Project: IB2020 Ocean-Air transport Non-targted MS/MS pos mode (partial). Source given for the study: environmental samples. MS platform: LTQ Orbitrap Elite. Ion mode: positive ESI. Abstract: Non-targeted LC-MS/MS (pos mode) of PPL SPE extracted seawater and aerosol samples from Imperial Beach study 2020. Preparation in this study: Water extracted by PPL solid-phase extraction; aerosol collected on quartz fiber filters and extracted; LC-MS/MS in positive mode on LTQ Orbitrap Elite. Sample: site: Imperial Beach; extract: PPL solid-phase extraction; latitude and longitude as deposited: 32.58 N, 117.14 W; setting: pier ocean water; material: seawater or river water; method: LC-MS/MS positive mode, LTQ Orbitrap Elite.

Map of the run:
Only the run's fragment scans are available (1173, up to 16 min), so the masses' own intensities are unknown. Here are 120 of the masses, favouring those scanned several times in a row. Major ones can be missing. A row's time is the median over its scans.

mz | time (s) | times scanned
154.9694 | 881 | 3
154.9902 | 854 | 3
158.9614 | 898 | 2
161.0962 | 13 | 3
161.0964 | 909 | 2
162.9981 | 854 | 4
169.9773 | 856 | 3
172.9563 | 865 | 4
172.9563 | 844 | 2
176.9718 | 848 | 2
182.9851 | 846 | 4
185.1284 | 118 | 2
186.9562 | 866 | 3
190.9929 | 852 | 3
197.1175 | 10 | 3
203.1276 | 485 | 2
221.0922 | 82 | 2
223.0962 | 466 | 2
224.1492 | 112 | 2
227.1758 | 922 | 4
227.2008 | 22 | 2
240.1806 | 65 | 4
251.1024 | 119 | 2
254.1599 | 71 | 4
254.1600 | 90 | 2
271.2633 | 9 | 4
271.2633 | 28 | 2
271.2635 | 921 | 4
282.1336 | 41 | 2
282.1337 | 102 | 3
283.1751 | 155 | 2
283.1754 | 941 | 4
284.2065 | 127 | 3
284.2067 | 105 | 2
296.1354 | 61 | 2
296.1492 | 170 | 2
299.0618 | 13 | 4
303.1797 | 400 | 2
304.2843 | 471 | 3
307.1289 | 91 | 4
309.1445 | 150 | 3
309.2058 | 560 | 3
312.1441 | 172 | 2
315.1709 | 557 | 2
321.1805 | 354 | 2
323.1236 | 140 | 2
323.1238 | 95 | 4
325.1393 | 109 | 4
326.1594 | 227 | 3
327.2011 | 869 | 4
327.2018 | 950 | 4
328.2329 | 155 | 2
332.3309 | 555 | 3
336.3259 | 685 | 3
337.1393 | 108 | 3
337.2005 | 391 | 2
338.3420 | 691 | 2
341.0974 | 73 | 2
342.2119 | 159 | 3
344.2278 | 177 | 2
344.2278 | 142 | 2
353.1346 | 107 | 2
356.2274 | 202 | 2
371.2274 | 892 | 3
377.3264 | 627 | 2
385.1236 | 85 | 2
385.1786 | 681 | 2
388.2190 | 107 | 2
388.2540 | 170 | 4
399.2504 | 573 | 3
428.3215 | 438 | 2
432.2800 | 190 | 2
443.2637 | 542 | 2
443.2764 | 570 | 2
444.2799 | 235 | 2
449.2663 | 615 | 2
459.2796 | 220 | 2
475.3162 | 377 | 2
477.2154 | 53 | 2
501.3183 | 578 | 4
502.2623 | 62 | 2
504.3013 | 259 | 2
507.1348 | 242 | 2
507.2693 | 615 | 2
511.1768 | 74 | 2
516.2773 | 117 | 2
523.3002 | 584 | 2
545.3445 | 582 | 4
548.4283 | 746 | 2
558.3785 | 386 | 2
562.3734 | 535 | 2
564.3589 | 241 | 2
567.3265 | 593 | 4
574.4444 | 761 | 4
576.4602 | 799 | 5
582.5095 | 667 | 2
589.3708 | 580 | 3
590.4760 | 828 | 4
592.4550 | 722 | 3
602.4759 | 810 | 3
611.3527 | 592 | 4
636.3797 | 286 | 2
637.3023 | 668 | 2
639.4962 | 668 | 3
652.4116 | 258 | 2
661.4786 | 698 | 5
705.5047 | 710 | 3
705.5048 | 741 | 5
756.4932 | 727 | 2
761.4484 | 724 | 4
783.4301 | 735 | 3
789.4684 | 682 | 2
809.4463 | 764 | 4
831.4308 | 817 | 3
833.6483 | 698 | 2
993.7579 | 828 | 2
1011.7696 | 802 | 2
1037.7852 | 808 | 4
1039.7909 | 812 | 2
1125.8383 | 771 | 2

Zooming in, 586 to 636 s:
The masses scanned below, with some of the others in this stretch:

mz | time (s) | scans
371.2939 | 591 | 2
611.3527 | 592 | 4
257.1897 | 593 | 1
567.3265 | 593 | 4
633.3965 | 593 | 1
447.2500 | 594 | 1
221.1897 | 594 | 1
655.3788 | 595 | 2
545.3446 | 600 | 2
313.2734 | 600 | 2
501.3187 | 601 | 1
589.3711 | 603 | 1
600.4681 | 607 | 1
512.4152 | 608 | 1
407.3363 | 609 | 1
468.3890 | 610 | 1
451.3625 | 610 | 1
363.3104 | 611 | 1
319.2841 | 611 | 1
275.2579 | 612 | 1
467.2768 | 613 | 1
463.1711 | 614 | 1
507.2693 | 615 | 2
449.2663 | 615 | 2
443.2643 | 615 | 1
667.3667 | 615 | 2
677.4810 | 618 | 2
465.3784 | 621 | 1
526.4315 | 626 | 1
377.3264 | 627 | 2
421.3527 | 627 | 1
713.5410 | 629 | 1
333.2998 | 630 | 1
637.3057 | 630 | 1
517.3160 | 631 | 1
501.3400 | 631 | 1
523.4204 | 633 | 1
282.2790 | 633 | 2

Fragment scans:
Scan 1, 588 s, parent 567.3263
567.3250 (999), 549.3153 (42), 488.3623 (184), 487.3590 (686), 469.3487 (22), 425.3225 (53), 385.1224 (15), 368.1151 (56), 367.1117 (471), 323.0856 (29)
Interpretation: Best ion formula, uncertain: C25H53NaO10P+. Confidence 0.68.
Ranked candidates for C25H53O10P [M+Na]+: CCCCCCCCCCCCCOCCOCCOCCOCCOCCOCCOP(=O)(O)O, p=33%; CC(C)CCCCCCCCCCOCCOCCOCCOCCOCCOCCOP(=O)(O)O, p=5%; not listed, p=62%
Annotated peaks: 323.0856 C10H21NaO8P+; 367.1117 C12H25NaO9P+; 425.3225 C23H46NaO5+; 487.3590 C25H52NaO7+; 549.3153 C25H51NaO9P+; 567.3250 C25H53NaO10P+ (precursor)

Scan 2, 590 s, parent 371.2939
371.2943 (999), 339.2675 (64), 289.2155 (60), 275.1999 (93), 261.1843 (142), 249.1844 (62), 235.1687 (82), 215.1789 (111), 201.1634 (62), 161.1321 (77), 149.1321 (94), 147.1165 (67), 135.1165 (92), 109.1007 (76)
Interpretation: Ion formula C25H39O2+; adduct and structure open. Confidence 1.00. Class: Steroids and steroid derivatives.
Annotated peaks: 109.1007 C8H13+; 135.1165 C10H15+; 147.1165 C11H15+; 149.1321 C11H17+; 161.1321 C12H17+; 201.1634 C15H21+; 215.1789 C16H23+; 235.1687 C15H23O2+; 249.1844 C16H25O2+; 261.1843 C17H25O2+; 275.1999 C18H27O2+; 289.2155 C19H29O2+; 339.2675 C24H35O+; 371.2943 C25H39O2+ (precursor)

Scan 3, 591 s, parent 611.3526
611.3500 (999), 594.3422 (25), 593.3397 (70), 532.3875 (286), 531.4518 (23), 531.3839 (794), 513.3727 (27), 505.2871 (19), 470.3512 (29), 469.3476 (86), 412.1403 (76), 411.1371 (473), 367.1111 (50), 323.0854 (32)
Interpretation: Best ion formula, uncertain: C27H57NaO11P+. Confidence 0.60.
Ranked candidates for C27H57O11P [M+Na]+: CCCCCCCCCCCCCOCCOCCOCCOCCOCCOCCOCCOP(=O)(O)O (in silico), p=14%; not listed, p=86%
Annotated peaks: 323.0854 C10H21NaO8P+; 367.1111 C12H25NaO9P+; 411.1371 C14H29NaO10P+; 469.3476 C25H50NaO6+; 531.3839 C27H56NaO8+; 593.3397 C27H55NaO10P+; 611.3500 C27H57NaO11P+ (precursor)

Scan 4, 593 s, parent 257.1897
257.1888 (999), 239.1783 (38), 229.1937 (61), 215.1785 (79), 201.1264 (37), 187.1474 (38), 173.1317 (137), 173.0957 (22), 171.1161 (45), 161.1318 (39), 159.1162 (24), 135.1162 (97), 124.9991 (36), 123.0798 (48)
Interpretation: Ion formula C18H25O+; adduct and structure open. Confidence 1.00.
Annotated peaks: 123.0798 C8H11O+; 135.1162 C10H15+; 159.1162 C12H15+; 161.1318 C12H17+; 171.1161 C13H15+; 173.0957 C12H13O+; 173.1317 C13H17+; 187.1474 C14H19+; 201.1264 C14H17O+; 215.1785 C16H23+; 229.1937 C17H25+; 239.1783 C18H23+; 257.1888 C18H25O+ (precursor)

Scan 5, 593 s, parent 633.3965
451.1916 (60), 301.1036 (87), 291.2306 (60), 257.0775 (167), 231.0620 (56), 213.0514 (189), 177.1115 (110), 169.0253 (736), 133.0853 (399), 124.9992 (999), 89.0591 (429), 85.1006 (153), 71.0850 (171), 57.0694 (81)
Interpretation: Low-mass fragments fit 133.0853 C6H13O3+, 89.0591 C4H9O2+, 85.1006 C6H13+, 71.0850 C5H11+, 57.0694 C4H9+. Commonly read as 133.0853 (polyethylene glycol unit), 89.0591 (polyethylene glycol unit), though other structures fit. Tentative formulas, best first: C34H58NaO9+ 0.33. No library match.

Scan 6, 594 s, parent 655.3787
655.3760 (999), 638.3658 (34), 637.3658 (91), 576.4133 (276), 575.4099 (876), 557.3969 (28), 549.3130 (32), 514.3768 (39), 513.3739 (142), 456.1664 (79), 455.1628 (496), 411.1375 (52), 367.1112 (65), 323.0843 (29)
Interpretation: Losses from the precursor: H2O to 637.3658, HPO3 to 575.4099. Formula: undetermined. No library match.

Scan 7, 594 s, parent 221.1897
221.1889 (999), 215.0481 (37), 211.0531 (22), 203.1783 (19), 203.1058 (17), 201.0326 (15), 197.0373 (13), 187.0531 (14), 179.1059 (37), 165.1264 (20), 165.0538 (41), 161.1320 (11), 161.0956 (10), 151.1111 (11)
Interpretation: Likely formula C15H24O ([M+H]+, ion C15H25O+).

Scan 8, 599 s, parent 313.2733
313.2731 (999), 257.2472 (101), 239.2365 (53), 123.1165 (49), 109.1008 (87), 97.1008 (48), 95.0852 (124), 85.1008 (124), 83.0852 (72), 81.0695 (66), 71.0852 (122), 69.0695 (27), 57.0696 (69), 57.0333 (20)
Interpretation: Ion formula C19H37O3+; adduct and structure open. Confidence 1.00. Class: Glycerolipids.
Annotated peaks: 57.0333 C3H5O+; 57.0696 C4H9+; 69.0695 C5H9+; 71.0852 C5H11+; 81.0695 C6H9+; 83.0852 C6H11+; 85.1008 C6H13+; 95.0852 C7H11+; 97.1008 C7H13+; 109.1008 C8H13+; 123.1165 C9H15+; 239.2365 C16H31O+; 257.2472 C16H33O2+; 313.2731 C19H37O3+ (precursor)

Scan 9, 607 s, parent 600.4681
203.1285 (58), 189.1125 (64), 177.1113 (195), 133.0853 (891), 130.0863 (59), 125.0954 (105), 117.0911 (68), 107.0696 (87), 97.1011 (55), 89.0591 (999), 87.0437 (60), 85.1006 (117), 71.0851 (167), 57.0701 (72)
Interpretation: Ion formula C30H66NO10+; adduct and structure open. Confidence 1.00. Class: Organooxygen compounds.
Annotated peaks: 57.0701 C4H9+; 71.0851 C5H11+; 85.1006 C6H13+; 87.0437 C4H7O2+; 89.0591 C4H9O2+; 97.1011 C7H13+; 107.0696 C4H11O3+; 117.0911 C6H13O2+; 125.0954 C8H13O+; 133.0853 C6H13O3+; 177.1113 C8H17O4+

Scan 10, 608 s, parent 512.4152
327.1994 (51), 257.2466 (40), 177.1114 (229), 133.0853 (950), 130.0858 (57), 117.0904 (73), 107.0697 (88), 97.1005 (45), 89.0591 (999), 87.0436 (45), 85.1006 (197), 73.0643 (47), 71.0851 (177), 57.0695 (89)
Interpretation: Ion formula C26H58NO8+; adduct and structure open. Confidence 0.99. Class: Organooxygen compounds.
Annotated peaks: 57.0695 C4H9+; 71.0851 C5H11+; 73.0643 C4H9O+; 85.1006 C6H13+; 87.0436 C4H7O2+; 89.0591 C4H9O2+; 97.1005 C7H13+; 107.0697 C4H11O3+; 117.0904 C6H13O2+; 133.0853 C6H13O3+; 177.1114 C8H17O4+; 327.1994 C14H31O8+

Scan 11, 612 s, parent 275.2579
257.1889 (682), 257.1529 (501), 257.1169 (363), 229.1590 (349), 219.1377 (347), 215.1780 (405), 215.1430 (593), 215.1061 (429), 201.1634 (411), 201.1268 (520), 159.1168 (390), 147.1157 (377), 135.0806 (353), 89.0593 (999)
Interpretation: Ion formula C16H35O3+; adduct and structure open. This scan alone may not settle the call.

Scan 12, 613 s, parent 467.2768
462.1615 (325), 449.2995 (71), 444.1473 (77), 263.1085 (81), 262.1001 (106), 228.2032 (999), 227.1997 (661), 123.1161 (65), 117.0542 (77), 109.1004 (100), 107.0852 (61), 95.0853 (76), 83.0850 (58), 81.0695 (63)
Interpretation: Low-mass fragments fit 123.1161 C9H15+, 117.0542 C5H9O3+, 109.1004 C8H13+, 107.0852 C8H11+, 95.0853 C7H11+, 83.0850 C6H11+, 81.0695 C6H9+. Formula: undetermined. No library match.

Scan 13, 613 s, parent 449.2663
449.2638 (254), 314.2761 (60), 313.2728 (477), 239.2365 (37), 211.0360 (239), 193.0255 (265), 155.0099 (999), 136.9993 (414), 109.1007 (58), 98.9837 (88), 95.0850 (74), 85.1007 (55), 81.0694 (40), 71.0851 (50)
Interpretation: Low-mass fragments fit 109.1007 C8H13+, 95.0850 C7H11+, 85.1007 C6H13+, 71.0851 C5H11+. Tentative formulas, best first: C22H42O7P+ 0.45. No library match.

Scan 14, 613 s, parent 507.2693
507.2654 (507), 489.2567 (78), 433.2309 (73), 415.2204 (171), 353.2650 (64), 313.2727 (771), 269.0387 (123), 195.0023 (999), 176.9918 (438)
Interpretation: Lipid LPG 16:0 (C22H45O9P, [M+Na]+); chains and positions are not fixed. Confidence 0.93.
Annotated peaks: 176.9918 C3H7NaO5P+; 195.0023 C3H9NaO6P+; 269.0387 C6H15NaO8P+; 313.2727 C19H37O3+; 353.2650 C19H38NaO4+; 415.2204 C19H37NaO6P+; 433.2309 C19H39NaO7P+; 489.2567 C22H43NaO8P+; 507.2654 C22H45NaO9P+ (precursor)

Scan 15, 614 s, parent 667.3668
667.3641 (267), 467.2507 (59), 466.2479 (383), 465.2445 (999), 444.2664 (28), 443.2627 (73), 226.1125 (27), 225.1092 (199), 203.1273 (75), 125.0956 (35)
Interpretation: Likely formula C33H56O12 ([M+Na]+, ion C33H56NaO12+). Confidence 0.99. Class: Glycerolipids.
Ranked candidates for C33H56O12 [M+Na]+: COC(=O)CCCCCCCC(=O)OCC(COC(=O)CCCCCCCC(=O)OC)OC(=O)CCCCCCCC(=O)OC (in silico), p=20%; not listed, p=80%
Annotated peaks: 203.1273 C10H19O4+; 225.1092 C10H18NaO4+; 443.2627 C23H39O8+; 465.2445 C23H38NaO8+; 667.3641 C33H56NaO12+ (precursor)

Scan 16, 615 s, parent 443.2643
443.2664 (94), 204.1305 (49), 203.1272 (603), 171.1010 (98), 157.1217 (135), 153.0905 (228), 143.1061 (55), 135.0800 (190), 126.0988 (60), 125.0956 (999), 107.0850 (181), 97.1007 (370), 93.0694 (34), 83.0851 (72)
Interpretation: Likely formula C23H38O8 ([M+H]+, ion C23H39O8+). Confidence 0.74.
Annotated peaks: 83.0851 C6H11+; 97.1007 C7H13+; 107.0850 C8H11+; 125.0956 C8H13O+; 135.0800 C9H11O+; 143.1061 C8H15O2+; 153.0905 C9H13O2+; 157.1217 C9H17O2+; 171.1010 C9H15O3+; 203.1272 C10H19O4+; 443.2664 C23H39O8+ (precursor)

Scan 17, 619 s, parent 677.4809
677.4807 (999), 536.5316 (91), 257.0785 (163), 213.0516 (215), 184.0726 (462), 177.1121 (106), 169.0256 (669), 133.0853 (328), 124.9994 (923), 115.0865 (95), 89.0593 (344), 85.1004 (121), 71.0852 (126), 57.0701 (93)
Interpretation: Low-mass fragments fit 133.0853 C6H13O3+, 115.0865 C5H11N2O+, 89.0593 C4H9O2+, 85.1004 C6H13+, 71.0852 C5H11+, 57.0701 C4H9+. Commonly read as 133.0853 (polyethylene glycol unit), 89.0593 (polyethylene glycol unit), though other structures fit. Formula: undetermined. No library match.

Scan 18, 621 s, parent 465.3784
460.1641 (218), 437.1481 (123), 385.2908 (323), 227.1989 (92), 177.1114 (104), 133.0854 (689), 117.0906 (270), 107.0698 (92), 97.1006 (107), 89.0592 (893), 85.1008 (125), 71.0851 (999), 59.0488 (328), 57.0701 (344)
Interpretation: Tentatively CCCCCCCCCCCCCOCCOCCOCCOCCOCCOCCO or a related isomer (C25H52O7, [M+H]+). Confidence 0.51. Class: Organooxygen compounds.
Ranked candidates for C25H52O7 [M+H]+: CCCCCCCCCCCCCOCCOCCOCCOCCOCCOCCO, p=20%; CCCCCCCCCCCCOCC(C)OCCOCCOCCOCCOCCO (in silico), p=4%; not listed, p=76%
Annotated peaks: 57.0701 C4H9+; 59.0488 C3H7O+; 71.0851 C5H11+; 85.1008 C6H13+; 97.1006 C7H13+; 107.0698 C4H11O3+; 117.0906 C6H13O2+; 227.1989 C14H27O2+

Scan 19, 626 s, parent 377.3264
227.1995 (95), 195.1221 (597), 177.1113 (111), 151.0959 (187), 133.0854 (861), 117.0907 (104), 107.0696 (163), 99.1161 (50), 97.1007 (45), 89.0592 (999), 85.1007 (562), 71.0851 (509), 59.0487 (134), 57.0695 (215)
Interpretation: Tentatively 2-[2-[2-(2-tridecoxyethoxy)ethoxy]ethoxy]ethanol, CCCCCCCCCCCCCOCCOCCOCCOCCO or a related isomer (C21H44O5, [M+H]+). Confidence 0.57. Class: Organooxygen compounds.
Annotated peaks: 57.0695 C4H9+; 59.0487 C3H7O+; 71.0851 C5H11+; 85.1007 C6H13+; 97.1007 C7H13+; 99.1161 C7H15+; 107.0696 C4H11O3+; 117.0907 C6H13O2+; 151.0959 C6H15O4+; 195.1221 C8H19O5+

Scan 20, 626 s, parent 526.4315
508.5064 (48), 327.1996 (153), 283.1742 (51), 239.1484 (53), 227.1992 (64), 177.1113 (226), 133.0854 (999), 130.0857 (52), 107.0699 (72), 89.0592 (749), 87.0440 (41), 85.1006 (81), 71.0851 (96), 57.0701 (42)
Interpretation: Likely formula C27H56O8 ([M+NH4]+, ion C27H60NO8+). Confidence 0.96. Class: Organooxygen compounds.
Ranked candidates for C27H56O8 [M+NH4]+: CCCCCCCCCCCCCOCCOCCOCCOCCOCCOCCOCCO, p=19%; CCCCCCCCCCCC(C)OCCOCCOCCOCCOCCOCCOCCO (in silico), p=10%; not listed, p=71%
Annotated peaks: 57.0701 C4H9+; 71.0851 C5H11+; 85.1006 C6H13+; 87.0440 C4H7O2+; 107.0699 C4H11O3+; 227.1992 C14H27O2+; 239.1484 C10H23O6+; 283.1742 C12H27O7+; 327.1996 C14H31O8+

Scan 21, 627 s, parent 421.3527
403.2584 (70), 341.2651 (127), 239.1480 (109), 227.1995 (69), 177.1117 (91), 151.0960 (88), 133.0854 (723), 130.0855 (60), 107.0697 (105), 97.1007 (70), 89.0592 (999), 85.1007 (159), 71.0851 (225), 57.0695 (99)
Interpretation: Likely formula C23H48O6 ([M+H]+, ion C23H49O6+). Confidence 0.96. Class: Organooxygen compounds.
Annotated peaks: 57.0695 C4H9+; 71.0851 C5H11+; 85.1007 C6H13+; 97.1007 C7H13+; 107.0697 C4H11O3+; 151.0960 C6H15O4+; 227.1995 C14H27O2+; 239.1480 C10H23O6+

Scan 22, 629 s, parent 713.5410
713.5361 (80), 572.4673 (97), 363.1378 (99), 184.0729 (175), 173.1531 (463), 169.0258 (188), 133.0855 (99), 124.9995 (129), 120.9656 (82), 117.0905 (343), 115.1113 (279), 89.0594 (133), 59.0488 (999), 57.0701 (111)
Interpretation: Best ion formula, uncertain: C37H77O12+. Confidence 0.81. Class: Organooxygen compounds.
Ranked candidates for C37H76O12 [M+H]+: CCCCOCC(C)OCC(C)OCC(C)OCC(C)OCC(C)OCC(C)OCC(C)OCC(C)OCC(C)OCC(C)OCC(C)O, p=17%; CCCCOC(C)COC(C)COC(C)COC(C)COC(C)COC(C)COC(C)COC(C)COC(C)COC(C)COC(C)CO, p=11%; CCCCOCCCOCCCOCCCOCCCOCCCOCCCOCCCOCCCOCCCOCCCOCCCO, p=5%; CCCCCCCCCCCCOCCOCCOCCOCCOCCOCCOCCOCCOCC(C)OCC(C)OCC(C)O, p=3%; not listed, p=64%
Annotated peaks: 57.0701 C4H9+; 59.0488 C3H7O+; 89.0594 C4H9O2+; 115.1113 C7H15O+; 117.0905 C6H13O2+; 133.0855 C6H13O3+; 173.1531 C10H21O2+; 713.5361 C37H77O12+ (precursor)

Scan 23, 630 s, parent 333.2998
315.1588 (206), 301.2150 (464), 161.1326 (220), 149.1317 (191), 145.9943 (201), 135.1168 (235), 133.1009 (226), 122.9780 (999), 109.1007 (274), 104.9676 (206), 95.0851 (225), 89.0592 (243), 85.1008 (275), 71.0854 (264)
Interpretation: Ion formula C19H41O4+; adduct and structure open. This scan alone may not settle the call.

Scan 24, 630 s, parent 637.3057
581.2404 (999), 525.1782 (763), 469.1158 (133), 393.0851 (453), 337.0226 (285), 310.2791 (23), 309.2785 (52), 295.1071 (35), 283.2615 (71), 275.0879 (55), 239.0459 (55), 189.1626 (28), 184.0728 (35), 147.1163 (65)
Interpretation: Tentatively CC(C)(C)c1ccc(OP2(=O)OCC3(CO2)COP(=O)(Oc2ccc(C(C)(C)C)cc2C(C)(C)C)OC3)c(C(C)(C)C)c1 (C33H50O8P2, [M+H]+). This scan alone may not settle the call. Confidence 0.60.
Ranked candidates for C33H50O8P2 [M+H]+: CC(C)(C)c1ccc(OP2(=O)OCC3(CO2)COP(=O)(Oc2ccc(C(C)(C)C)cc2C(C)(C)C)OC3)c(C(C)(C)C)c1, p=60%; not listed, p=40%
Annotated peaks: 147.1163 C11H15+; 239.0459 C11H12O4P+; 283.2615 C18H35O2+; 337.0226 C11H15O8P2+; 393.0851 C15H23O8P2+; 469.1158 C21H27O8P2+; 525.1782 C25H35O8P2+; 581.2404 C29H43O8P2+

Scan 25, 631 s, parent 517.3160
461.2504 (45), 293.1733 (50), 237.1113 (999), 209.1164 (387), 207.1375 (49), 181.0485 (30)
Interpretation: Likely formula C30H44O7 ([M+H]+, ion C30H45O7+). Confidence 0.72.
Annotated peaks: 207.1375 C13H19O2+; 209.1164 C12H17O3+; 237.1113 C13H17O4+; 293.1733 C17H25O4+; 461.2504 C26H37O7+

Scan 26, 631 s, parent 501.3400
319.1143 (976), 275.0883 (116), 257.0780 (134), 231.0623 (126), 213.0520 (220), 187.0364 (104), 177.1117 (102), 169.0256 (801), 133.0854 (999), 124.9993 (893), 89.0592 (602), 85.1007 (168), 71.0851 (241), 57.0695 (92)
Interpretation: Likely formula C25H50O8 ([M+Na]+, ion C25H50NaO8+). Another ion of the same compound would help confirm this. Confidence 0.71.
Annotated peaks: 57.0695 C4H9+; 71.0851 C5H11+; 85.1007 C6H13+; 89.0592 C4H9O2+; 133.0854 C6H13O3+; 177.1117 C8H17O4+

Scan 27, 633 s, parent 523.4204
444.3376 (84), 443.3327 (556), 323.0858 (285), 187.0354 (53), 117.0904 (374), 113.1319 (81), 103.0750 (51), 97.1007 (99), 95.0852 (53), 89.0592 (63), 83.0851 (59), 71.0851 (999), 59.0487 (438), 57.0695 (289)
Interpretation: Likely formula C28H58O8 ([M+H]+, ion C28H59O8+). Confidence 0.70. Class: Organooxygen compounds.
Annotated peaks: 57.0695 C4H9+; 59.0487 C3H7O+; 71.0851 C5H11+; 83.0851 C6H11+; 95.0852 C7H11+; 97.1007 C7H13+; 103.0750 C5H11O2+; 113.1319 C8H17+; 117.0904 C6H13O2+

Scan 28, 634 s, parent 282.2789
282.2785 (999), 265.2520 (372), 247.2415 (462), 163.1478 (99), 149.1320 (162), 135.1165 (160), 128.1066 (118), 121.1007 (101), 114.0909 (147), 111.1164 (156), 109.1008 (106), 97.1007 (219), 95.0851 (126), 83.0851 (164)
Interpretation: Tentatively the lipid FA 18:1 amide (C18H35NO, [M+H]+). Confidence 0.51.
Annotated peaks: 83.0851 C6H11+; 95.0851 C7H11+; 97.1007 C7H13+; 109.1008 C8H13+; 111.1164 C8H15+; 114.0909 C6H12NO+; 121.1007 C9H13+; 128.1066 C7H14NO+; 135.1165 C10H15+; 149.1320 C11H17+; 247.2415 C18H31+; 265.2520 C18H33O+; 282.2785 C18H36NO+ (precursor)

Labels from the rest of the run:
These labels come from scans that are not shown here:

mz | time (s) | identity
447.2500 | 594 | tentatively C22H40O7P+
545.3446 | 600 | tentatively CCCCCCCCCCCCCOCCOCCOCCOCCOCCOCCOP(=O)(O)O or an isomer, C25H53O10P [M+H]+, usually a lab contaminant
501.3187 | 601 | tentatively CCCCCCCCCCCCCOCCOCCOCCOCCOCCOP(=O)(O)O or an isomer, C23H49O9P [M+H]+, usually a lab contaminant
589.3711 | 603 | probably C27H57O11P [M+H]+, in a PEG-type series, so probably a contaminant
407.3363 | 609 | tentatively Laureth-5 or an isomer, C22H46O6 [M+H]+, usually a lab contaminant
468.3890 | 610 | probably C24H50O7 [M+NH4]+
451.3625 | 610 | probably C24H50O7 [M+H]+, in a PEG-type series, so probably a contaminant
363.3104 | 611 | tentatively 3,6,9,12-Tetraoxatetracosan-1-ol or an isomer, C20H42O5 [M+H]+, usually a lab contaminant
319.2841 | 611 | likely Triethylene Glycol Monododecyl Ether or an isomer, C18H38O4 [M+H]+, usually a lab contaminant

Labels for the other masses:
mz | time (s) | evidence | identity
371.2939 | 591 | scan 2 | C25H39O2+
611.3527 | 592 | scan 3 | tentatively C27H57NaO11P+
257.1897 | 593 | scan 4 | C18H25O+
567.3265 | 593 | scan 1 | tentatively C25H53NaO10P+
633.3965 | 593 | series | probably a PEG-type polymer or detergent, one of a series with steps of C2H4O
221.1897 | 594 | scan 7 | probably C15H24O [M+H]+
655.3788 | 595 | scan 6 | unassigned
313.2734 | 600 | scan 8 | C19H37O3+
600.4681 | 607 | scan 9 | C30H66NO10+
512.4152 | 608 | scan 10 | C26H58NO8+
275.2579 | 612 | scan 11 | probably C16H35O3+, in a PEG-type series, so probably a contaminant
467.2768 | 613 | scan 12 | unassigned
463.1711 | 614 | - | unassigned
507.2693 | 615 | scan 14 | LPG 16:0, C22H45O9P [M+Na]+
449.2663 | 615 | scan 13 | unassigned
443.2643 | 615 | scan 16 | probably C23H38O8 [M+H]+
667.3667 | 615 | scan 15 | probably C33H56O12 [M+Na]+
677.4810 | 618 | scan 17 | unassigned
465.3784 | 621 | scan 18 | tentatively CCCCCCCCCCCCCOCCOCCOCCOCCOCCOCCO or an isomer, C25H52O7 [M+H]+, usually a lab contaminant
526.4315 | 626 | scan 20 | probably C27H56O8 [M+NH4]+
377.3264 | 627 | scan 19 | tentatively 2-[2-[2-(2-tridecoxyethoxy)ethoxy]ethoxy]ethanol or an isomer, C21H44O5 [M+H]+, usually a lab contaminant
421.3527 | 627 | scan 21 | probably C23H48O6 [M+H]+
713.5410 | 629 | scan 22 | tentatively C37H77O12+
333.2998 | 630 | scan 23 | probably C19H41O4+
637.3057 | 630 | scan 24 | tentatively CC(C)(C)c1ccc(OP2(=O)OCC3(CO2)COP(=O)(Oc2ccc(C(C)(C)C)cc2C(C)(C)C)OC3)c(C(C)(C)C)c1, C33H50O8P2 [M+H]+, usually a lab contaminant
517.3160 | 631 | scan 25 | probably C30H44O7 [M+H]+
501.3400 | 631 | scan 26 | probably C25H50O8 [M+Na]+
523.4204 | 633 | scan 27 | probably C28H58O8 [M+H]+
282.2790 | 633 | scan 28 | tentatively FA 18:1 amide, C18H35NO [M+H]+, usually a lab contaminant